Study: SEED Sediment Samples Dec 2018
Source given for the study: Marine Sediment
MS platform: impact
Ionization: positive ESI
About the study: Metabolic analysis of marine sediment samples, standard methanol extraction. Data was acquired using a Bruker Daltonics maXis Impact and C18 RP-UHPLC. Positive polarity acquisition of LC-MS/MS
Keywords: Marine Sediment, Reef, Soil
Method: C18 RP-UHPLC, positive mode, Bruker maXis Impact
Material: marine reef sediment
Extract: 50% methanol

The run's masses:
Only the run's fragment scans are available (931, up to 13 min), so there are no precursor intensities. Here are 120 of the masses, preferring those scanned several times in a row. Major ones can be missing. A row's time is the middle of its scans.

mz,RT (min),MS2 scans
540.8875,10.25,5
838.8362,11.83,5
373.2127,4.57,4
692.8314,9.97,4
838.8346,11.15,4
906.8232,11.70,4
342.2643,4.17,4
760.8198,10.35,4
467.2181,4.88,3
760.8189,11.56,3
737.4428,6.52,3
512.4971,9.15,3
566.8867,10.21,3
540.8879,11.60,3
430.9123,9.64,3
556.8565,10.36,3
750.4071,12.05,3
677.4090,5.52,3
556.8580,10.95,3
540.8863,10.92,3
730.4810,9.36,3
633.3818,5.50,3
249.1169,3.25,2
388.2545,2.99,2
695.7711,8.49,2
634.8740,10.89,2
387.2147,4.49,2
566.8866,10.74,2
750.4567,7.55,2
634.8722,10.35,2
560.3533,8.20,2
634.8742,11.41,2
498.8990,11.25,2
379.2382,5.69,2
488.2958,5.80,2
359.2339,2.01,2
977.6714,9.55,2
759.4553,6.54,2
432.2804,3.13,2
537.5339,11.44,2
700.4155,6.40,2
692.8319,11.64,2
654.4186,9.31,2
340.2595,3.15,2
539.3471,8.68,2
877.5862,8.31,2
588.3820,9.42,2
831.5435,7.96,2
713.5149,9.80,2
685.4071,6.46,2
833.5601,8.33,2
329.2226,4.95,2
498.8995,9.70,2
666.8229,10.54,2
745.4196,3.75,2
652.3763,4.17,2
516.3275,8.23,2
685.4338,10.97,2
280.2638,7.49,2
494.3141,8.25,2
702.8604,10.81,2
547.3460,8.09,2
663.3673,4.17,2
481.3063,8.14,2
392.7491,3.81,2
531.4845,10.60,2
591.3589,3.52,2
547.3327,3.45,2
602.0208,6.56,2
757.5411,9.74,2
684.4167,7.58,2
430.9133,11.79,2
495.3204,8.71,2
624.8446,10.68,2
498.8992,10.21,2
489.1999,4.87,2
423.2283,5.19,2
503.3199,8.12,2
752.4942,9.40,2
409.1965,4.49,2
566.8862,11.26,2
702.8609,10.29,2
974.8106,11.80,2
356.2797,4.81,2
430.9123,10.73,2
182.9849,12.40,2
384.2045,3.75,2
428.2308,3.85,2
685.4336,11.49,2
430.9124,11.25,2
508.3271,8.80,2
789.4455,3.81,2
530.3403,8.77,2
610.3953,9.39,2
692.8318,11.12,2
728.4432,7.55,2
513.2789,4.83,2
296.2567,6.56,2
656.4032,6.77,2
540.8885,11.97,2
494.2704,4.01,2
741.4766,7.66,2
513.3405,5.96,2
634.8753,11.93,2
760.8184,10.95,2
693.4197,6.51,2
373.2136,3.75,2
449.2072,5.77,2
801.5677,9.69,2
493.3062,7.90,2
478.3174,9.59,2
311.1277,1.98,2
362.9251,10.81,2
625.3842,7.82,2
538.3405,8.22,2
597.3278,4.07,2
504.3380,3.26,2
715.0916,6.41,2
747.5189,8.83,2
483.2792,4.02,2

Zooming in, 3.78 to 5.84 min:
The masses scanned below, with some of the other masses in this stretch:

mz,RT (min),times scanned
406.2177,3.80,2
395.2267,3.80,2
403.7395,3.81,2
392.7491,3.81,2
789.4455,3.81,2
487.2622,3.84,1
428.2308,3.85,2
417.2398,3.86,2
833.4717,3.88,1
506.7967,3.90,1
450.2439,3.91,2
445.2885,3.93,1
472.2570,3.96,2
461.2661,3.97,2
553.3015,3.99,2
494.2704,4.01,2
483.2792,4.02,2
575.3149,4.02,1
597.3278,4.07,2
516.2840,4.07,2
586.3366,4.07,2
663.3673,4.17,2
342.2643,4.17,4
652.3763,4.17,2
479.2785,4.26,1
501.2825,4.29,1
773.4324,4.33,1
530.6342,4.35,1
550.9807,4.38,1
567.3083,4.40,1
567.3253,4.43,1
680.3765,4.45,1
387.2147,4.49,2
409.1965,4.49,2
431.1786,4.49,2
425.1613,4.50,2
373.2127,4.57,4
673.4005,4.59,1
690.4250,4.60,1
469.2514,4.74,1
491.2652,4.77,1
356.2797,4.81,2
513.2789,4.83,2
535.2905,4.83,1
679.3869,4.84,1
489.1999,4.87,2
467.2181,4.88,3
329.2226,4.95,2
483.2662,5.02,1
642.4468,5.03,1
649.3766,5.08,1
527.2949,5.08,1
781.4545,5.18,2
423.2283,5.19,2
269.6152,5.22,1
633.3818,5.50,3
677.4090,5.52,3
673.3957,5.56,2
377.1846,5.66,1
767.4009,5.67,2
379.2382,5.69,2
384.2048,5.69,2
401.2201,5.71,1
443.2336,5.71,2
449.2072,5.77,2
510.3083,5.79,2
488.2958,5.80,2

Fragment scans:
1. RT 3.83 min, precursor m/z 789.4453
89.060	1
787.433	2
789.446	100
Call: Tentative composition C34H70NaO18+. A better scan would help confirm this.

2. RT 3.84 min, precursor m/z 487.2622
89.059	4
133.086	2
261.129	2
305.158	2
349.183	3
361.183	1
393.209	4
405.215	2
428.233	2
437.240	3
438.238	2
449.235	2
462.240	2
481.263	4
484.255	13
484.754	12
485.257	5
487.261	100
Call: Small ions: 133.086 C6H13O3+, 89.059 C4H9O2+. Commonly read as 133.086 (polyethylene glycol unit), 89.059 (polyethylene glycol unit), though other structures fit.

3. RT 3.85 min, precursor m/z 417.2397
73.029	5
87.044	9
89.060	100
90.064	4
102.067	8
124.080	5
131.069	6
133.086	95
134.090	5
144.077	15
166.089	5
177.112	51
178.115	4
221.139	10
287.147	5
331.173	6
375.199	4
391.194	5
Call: Likely magnesium adduct ion: MgC13H37N4O9+.

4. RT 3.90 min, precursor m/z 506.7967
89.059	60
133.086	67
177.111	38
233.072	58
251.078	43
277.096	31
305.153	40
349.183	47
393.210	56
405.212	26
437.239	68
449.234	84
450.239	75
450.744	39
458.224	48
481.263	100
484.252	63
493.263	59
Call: Small ions: 133.086 C6H13O3+, 89.059 C4H9O2+. Commonly read as 133.086 (polyethylene glycol unit), 89.059 (polyethylene glycol unit), though other structures fit.

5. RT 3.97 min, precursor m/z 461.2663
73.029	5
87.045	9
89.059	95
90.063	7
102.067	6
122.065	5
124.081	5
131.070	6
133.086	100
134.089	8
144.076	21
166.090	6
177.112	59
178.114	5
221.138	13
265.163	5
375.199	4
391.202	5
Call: Ranked ion formulas (unconfirmed): C23H42O7P+ 0.59. The first would be C23H41O7P as [M+H]+. Under C23H42O7P+: assigned ions: 391.202 C22H32O4P+, 177.112 C8H17O4+, 133.086 C6H13O3+, 131.070 C6H11O3+, 89.059 C4H9O2+, 87.045 C4H7O2+.

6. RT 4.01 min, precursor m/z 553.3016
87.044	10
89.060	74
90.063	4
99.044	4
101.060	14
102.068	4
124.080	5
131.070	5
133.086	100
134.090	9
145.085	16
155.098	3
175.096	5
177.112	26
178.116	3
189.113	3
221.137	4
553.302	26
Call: Small ions: 145.085 C7H13O3+, 133.086 C6H13O3+, 131.070 C6H11O3+, 101.060 C5H9O2+, 89.060 C4H9O2+, 87.044 C4H7O2+. Commonly read as 133.086 (polyethylene glycol unit), 89.060 (polyethylene glycol unit), though other structures fit.

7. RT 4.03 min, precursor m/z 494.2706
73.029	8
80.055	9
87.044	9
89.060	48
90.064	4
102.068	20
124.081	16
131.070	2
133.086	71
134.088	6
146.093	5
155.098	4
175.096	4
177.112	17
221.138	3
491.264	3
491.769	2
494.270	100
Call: Small ions: 133.086 C6H13O3+, 89.060 C4H9O2+, 87.044 C4H7O2+, 73.029 C3H5O2+. Commonly read as 133.086 (polyethylene glycol unit), 89.060 (polyethylene glycol unit), though other structures fit. Ranked ion formulas (unconfirmed): C21H40N3O10+ 0.14.

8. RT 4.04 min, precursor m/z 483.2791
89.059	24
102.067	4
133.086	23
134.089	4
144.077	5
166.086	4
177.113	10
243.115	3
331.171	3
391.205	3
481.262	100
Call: Small ions: 144.077 C5H10N3O2+, 133.086 C6H13O3+, 89.059 C4H9O2+. Commonly read as 133.086 (polyethylene glycol unit), 89.059 (polyethylene glycol unit), though other structures fit.

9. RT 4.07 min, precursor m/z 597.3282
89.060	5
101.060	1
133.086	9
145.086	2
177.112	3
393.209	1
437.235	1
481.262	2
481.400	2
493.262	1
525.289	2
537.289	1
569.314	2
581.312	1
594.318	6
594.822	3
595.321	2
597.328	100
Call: Small ions: 145.086 C7H13O3+, 133.086 C6H13O3+, 101.060 C5H9O2+, 89.060 C4H9O2+. Commonly read as 133.086 (polyethylene glycol unit), 89.060 (polyethylene glycol unit), though other structures fit.

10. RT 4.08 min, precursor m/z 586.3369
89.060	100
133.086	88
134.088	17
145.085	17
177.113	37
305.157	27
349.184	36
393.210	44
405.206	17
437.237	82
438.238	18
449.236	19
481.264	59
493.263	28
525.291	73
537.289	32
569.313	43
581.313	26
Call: Small ions: 133.086 C6H13O3+, 89.060 C4H9O2+. Commonly read as 133.086 (polyethylene glycol unit), 89.060 (polyethylene glycol unit), though other structures fit.

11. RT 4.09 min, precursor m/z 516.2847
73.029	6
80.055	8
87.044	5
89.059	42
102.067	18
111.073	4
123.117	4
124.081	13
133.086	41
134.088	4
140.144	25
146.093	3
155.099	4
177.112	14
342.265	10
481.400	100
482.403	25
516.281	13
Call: Tentative composition C22H46NO10S+. A better scan would help confirm this.

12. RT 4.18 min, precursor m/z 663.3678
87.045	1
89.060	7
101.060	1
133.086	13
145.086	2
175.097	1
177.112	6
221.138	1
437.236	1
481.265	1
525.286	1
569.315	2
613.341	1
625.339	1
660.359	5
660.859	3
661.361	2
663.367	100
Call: Small ions: 145.086 C7H13O3+, 133.086 C6H13O3+, 101.060 C5H9O2+, 89.060 C4H9O2+. Commonly read as 133.086 (polyethylene glycol unit), 89.060 (polyethylene glycol unit), though other structures fit.

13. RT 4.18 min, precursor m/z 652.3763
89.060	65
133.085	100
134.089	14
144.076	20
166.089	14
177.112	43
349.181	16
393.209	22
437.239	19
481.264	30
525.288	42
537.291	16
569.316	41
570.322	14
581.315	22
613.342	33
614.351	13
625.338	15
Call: Small ions: 144.076 C5H10N3O2+, 133.085 C6H13O3+, 89.060 C4H9O2+. Commonly read as 133.085 (polyethylene glycol unit), 89.060 (polyethylene glycol unit), though other structures fit.

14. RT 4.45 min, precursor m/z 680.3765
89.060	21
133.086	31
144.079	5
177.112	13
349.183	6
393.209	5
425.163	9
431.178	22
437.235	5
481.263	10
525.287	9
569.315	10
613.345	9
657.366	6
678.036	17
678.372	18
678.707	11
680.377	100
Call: Small ions: 133.086 C6H13O3+, 89.060 C4H9O2+. Commonly read as 133.086 (polyethylene glycol unit), 89.060 (polyethylene glycol unit), though other structures fit.

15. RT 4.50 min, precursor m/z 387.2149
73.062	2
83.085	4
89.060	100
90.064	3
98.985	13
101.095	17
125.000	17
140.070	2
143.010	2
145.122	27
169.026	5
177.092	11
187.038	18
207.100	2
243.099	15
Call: Likely bis[2-(2-butoxyethoxy)ethyl] hydrogen phosphate, CCCCOCCOCCOP(=O)(O)OCCOCCOCCCC (C16H35O8P, [M+H]+). Likely class: Organic phosphoric acids and derivatives.
Chance of each structure for C16H35O8P [M+H]+:
- bis[2-(2-butoxyethoxy)ethyl] hydrogen phosphate, CCCCOCCOCCOP(=O)(O)OCCOCCOCCCC, p=70%
- not listed, p=30%
Fragment ions:
- 243.099: C8H20O6P+ (*OP(=O)(O)OCCOCCOCCCC)
- 177.092: C11H13O2+
- 169.026: C4H10O5P+
- 145.122: C8H17O2+ (*CCOCCOCCCC)
- 125.000: C2H6O4P+
- 101.095: C6H13O+ (*CCOCCCC)
- 98.985: H4O4P+
- 89.060: C4H9O2+
- 83.085: C6H11+

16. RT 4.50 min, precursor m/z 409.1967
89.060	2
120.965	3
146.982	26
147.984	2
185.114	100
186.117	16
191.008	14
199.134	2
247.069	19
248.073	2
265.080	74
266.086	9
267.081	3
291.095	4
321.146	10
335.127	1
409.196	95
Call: Appears at about the same time as scan 15, and together they fit one molecule, C16H35O8P, as [M+H]+ there and [M+Na]+ here. Tentatively bis[2-(2-butoxyethoxy)ethyl] hydrogen phosphate, CCCCOCCOCCOP(=O)(O)OCCOCCOCCCC (C16H35O8P, [M+Na]+). Likely class: Organic phosphoric acids and derivatives.
Chance of each structure for C16H35O8P [M+Na]+:
- bis[2-(2-butoxyethoxy)ethyl] hydrogen phosphate, CCCCOCCOCCOP(=O)(O)OCCOCCOCCCC, p=69%
- not listed, p=31%
Fragment ions:
- 409.196: precursor
- 321.146: C14H26O6P+
- 291.095: C10H21NaO6P+
- 265.080: C8H19NaO6P+
- 191.008: C4H9NaO5P+
- 185.114: C8H18NaO3+
- 146.982: C2H5NaO4P+

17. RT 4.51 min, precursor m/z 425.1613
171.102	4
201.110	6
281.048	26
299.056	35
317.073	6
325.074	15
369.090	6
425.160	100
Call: Small ions: 171.102 C9H15O3+. Ranked ion formulas (unconfirmed): C25H21N4O3+ 0.42.

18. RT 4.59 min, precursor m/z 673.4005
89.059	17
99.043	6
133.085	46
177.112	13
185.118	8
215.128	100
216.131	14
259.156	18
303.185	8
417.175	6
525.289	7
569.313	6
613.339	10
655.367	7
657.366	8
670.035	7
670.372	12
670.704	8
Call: Tentative composition C31H61O15+.
Chance of each structure for C31H60O15 [M+H]+:
- C#CCOCCOCCOCCOCCOCCOCCOCCOCCOCCOCCOCCOCCOCCOCCO, p=10%
- not listed, p=90%
Fragment ions:
- 657.366: C30H57O15+ (loss of CH4)
- 525.289: C24H45O12+
- 215.128: C11H19O4+
- 177.112: C8H17O4+
- 133.085: C6H13O3+
- 99.043: C5H7O2+
- 89.059: C4H9O2+

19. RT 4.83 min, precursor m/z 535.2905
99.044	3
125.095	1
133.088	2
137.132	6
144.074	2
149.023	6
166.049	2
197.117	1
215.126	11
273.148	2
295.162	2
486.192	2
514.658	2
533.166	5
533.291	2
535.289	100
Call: Small ions: 137.132 C10H17+, 99.044 C5H7O2+.

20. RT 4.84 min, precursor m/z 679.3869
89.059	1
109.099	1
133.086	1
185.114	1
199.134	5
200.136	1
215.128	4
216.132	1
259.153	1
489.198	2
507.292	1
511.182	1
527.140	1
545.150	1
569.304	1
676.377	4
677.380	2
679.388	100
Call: Small ions: 133.086 C6H13O3+, 89.059 C4H9O2+. Commonly read as 133.086 (polyethylene glycol unit), 89.059 (polyethylene glycol unit), though other structures fit.

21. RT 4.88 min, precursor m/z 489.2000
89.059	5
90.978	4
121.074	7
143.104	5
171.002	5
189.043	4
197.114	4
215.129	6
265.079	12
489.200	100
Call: Tentative composition C26H30N2NaO6+. A better scan would help confirm this.
Fragment ions:
- 489.200: precursor
- 265.079: C10H14N2NaO5+
- 197.114: C9H18NaO3+
- 189.043: C11H6N2Na+
- 171.002: C3H4N2NaO5+
- 121.074: C5H10N2Na+
- 90.978: C3NaO2+

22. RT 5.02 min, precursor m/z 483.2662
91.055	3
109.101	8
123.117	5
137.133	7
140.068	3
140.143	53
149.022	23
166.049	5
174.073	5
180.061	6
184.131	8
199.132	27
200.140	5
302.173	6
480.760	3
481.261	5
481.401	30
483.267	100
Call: Small ions: 140.143 C9H18N+, 137.133 C10H17+, 123.117 C9H15+, 109.101 C8H13+.

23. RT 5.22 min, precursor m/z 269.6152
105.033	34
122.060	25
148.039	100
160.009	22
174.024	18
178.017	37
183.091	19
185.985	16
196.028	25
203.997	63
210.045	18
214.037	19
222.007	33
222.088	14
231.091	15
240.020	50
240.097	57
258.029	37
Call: No annotation.

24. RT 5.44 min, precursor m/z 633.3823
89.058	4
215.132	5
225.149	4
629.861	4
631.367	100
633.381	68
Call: Tentative composition C40H49N4O3+. A better scan would help confirm this.

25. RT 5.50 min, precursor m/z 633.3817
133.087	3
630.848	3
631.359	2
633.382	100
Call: Tentative composition C40H49N4O3+. A better scan would help confirm this.

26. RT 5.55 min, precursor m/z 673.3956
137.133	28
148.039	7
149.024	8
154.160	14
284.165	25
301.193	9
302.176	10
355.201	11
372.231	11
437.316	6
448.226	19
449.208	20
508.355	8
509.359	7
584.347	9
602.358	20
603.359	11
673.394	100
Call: Tentative composition C39H53N4O6+.
Fragment ions:
- 673.394: precursor
- 602.358: C36H48N3O5+ (loss of C3H5NO)
- 584.347: C36H46N3O4+ (loss of C3H7NO2)
- 449.208: C26H29N2O5+
- 437.316: C28H41N2O2+
- 355.201: C21H27N2O3+
- 284.165: C18H22NO2+
- 154.160: C10H20N+
- 148.039: C8H6NO2+
- 137.133: C10H17+

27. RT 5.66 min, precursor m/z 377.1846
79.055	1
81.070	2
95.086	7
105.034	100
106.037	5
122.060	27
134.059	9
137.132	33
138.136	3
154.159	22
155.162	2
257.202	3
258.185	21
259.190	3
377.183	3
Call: Tentative composition C21H26N2NaO3+. Another ion of the same compound would help confirm this.
Fragment ions:
- 377.183: precursor
- 258.185: C17H24NO+
- 154.159: C10H20N+
- 137.132: C10H17+
- 134.059: C8H8NO+
- 122.060: C7H8NO+
- 105.034: C7H5O+
- 95.086: C7H11+

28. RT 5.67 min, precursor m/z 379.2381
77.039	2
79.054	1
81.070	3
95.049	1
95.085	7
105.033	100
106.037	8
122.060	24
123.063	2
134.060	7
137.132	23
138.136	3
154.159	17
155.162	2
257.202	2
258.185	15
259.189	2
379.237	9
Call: Tentatively N-[(5-benzamido-1,3,3-trimethylcyclohexyl)methyl]benzamide, CC1(C)CC(NC(=O)c2ccccc2)CC(C)(CNC(=O)c2ccccc2)C1 (C24H30N2O2, [M+H]+). Likely class: Benzene and substituted derivatives.
Chance of each structure for C24H30N2O2 [M+H]+:
- N-[(5-benzamido-1,3,3-trimethylcyclohexyl)methyl]benzamide, CC1(C)CC(NC(=O)c2ccccc2)CC(C)(CNC(=O)c2ccccc2)C1, p=65%
- N-[4-(2-benzamidopropan-2-yl)-1-methylcyclohexyl]benzamide, CC1(NC(=O)c2ccccc2)CCC(C(C)(C)NC(=O)c2ccccc2)CC1, p=4%
- not listed, p=31%
Fragment ions:
- 379.237: precursor
- 258.185: C17H24NO+
- 154.159: C10H20N+
- 137.132: C10H17+
- 134.060: C8H8NO+
- 122.060: C7H8NO+
- 105.033: C7H5O+
- 95.085: C7H11+

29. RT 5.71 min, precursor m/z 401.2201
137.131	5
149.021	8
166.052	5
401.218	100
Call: Comes out with scan 28, and together they fit one molecule, C24H30N2O2, as [M+H]+ there and [M+Na]+ here. So this ion is probably C24H30N2NaO2+.

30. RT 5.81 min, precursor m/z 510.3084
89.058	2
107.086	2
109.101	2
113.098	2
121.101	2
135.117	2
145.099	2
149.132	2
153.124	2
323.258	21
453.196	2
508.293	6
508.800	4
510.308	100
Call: Small ions: 149.132 C11H17+, 135.117 C10H15+, 121.101 C9H13+, 109.101 C8H13+, 107.086 C8H11+.

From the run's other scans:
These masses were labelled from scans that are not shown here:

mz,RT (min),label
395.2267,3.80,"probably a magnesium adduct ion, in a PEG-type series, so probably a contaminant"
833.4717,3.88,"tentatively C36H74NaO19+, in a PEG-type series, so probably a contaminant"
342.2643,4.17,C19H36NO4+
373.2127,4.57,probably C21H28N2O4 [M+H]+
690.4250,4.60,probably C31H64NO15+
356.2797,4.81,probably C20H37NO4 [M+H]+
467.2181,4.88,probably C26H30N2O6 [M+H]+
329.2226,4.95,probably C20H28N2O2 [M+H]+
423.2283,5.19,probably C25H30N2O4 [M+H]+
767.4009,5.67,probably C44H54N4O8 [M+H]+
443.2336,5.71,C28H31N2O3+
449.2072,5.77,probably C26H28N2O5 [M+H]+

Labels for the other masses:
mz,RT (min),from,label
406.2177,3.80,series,"probably a PEG-type polymer or detergent, in a series 44.026 Da apart in neutral mass"
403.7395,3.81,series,"probably a PEG-type polymer or detergent, in a series 44.026 Da apart in neutral mass"
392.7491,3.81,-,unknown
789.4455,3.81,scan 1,"tentatively C34H70NaO18+, in a PEG-type series, so probably a contaminant"
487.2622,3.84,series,"probably a PEG-type polymer or detergent, in a series 44.026 Da apart in neutral mass"
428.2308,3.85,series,"probably a PEG-type polymer or detergent, in a series 44.026 Da apart in neutral mass"
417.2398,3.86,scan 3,"probably a magnesium adduct ion, in a PEG-type series, so probably a contaminant"
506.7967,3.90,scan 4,unknown
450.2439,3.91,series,"probably a PEG-type polymer or detergent, in a series 44.026 Da apart in neutral mass"
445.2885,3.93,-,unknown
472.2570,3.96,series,"probably a PEG-type polymer or detergent, in a series 44.026 Da apart in neutral mass"
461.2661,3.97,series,"probably a PEG-type polymer or detergent, in a series 44.026 Da apart in neutral mass"
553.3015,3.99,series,"probably a PEG-type polymer or detergent, in a series 44.026 Da apart in neutral mass"
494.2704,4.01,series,"probably a PEG-type polymer or detergent, in a series 44.026 Da apart in neutral mass"
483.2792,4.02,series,"probably a PEG-type polymer or detergent, in a series 44.026 Da apart in neutral mass"
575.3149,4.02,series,"probably a PEG-type polymer or detergent, in a series 44.026 Da apart in neutral mass"
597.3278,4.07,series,"probably a PEG-type polymer or detergent, in a series 44.026 Da apart in neutral mass"
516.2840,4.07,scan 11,"tentatively C22H46NO10S+, in a PEG-type series, so probably a contaminant"
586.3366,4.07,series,"probably a PEG-type polymer or detergent, in a series 44.026 Da apart in neutral mass"
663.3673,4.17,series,"probably a PEG-type polymer or detergent, in a series 44.026 Da apart in neutral mass"
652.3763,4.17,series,"probably a PEG-type polymer or detergent, in a series 44.026 Da apart in neutral mass"
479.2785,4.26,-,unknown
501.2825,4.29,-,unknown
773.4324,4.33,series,"probably a PEG-type polymer or detergent, in a series 44.026 Da apart in neutral mass"
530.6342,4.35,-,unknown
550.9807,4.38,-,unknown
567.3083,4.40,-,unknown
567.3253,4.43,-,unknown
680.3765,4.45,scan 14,unknown
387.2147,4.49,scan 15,"likely bis[2-(2-butoxyethoxy)ethyl] hydrogen phosphate, C16H35O8P [M+H]+, usually a lab contaminant"
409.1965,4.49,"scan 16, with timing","probably [M+Na]+ of the molecule that gives 387.2147 (C16H35O8P), usually a lab contaminant"
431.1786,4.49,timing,"probably [M+2Na-H]+ of the molecule that gives 387.2147 (C16H35O8P), usually a lab contaminant"
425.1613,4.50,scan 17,unknown
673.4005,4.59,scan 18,tentatively C31H61O15+
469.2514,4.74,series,"probably a PEG-type polymer or detergent, in a series 44.026 Da apart in neutral mass"
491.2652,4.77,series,"probably a PEG-type polymer or detergent, in a series 44.026 Da apart in neutral mass"
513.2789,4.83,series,"probably a PEG-type polymer or detergent, in a series 44.026 Da apart in neutral mass"
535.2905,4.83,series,"probably a PEG-type polymer or detergent, in a series 44.026 Da apart in neutral mass"
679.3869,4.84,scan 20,unknown
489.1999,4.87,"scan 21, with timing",probably [M+Na]+ of the molecule that gives 467.2181 (C26H30N2O6)
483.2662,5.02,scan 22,unknown
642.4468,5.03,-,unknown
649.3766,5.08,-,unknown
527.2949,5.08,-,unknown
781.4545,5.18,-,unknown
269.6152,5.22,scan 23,unknown
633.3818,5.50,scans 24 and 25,tentatively C40H49N4O3+
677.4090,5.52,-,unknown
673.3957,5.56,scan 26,tentatively C39H53N4O6+
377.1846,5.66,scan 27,tentatively C21H26N2NaO3+
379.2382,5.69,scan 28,"tentatively N-[(5-benzamido-1,3,3-trimethylcyclohexyl)methyl]benzamide, C24H30N2O2 [M+H]+, usually a lab contaminant"
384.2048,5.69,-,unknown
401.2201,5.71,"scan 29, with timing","probably [M+Na]+ of the molecule that gives 379.2382 (C24H30N2O2), usually a lab contaminant"
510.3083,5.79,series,"probably a PEG-type polymer or detergent, in a series 44.026 Da apart in neutral mass"
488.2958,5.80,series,"probably a PEG-type polymer or detergent, in a series 44.026 Da apart in neutral mass"

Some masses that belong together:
- At 4.49 min, 3 masses probably come from one molecule, likely bis[2-(2-butoxyethoxy)ethyl] hydrogen phosphate (C16H35O8P), usually a lab contaminant: 387.2147 [M+H]+, 409.1965 [M+Na]+ and 431.1786 [M+2Na-H]+.
- At 4.88 min, 2 masses probably come from one molecule, C26H30N2O6: 467.2181 [M+H]+ and 489.1999 [M+Na]+.
- At 5.69 min, 2 masses probably come from one molecule, tentatively N-[(5-benzamido-1,3,3-trimethylcyclohexyl)methyl]benzamide (C24H30N2O2), usually a lab contaminant: 379.2382 [M+H]+ and 401.2201 [M+Na]+.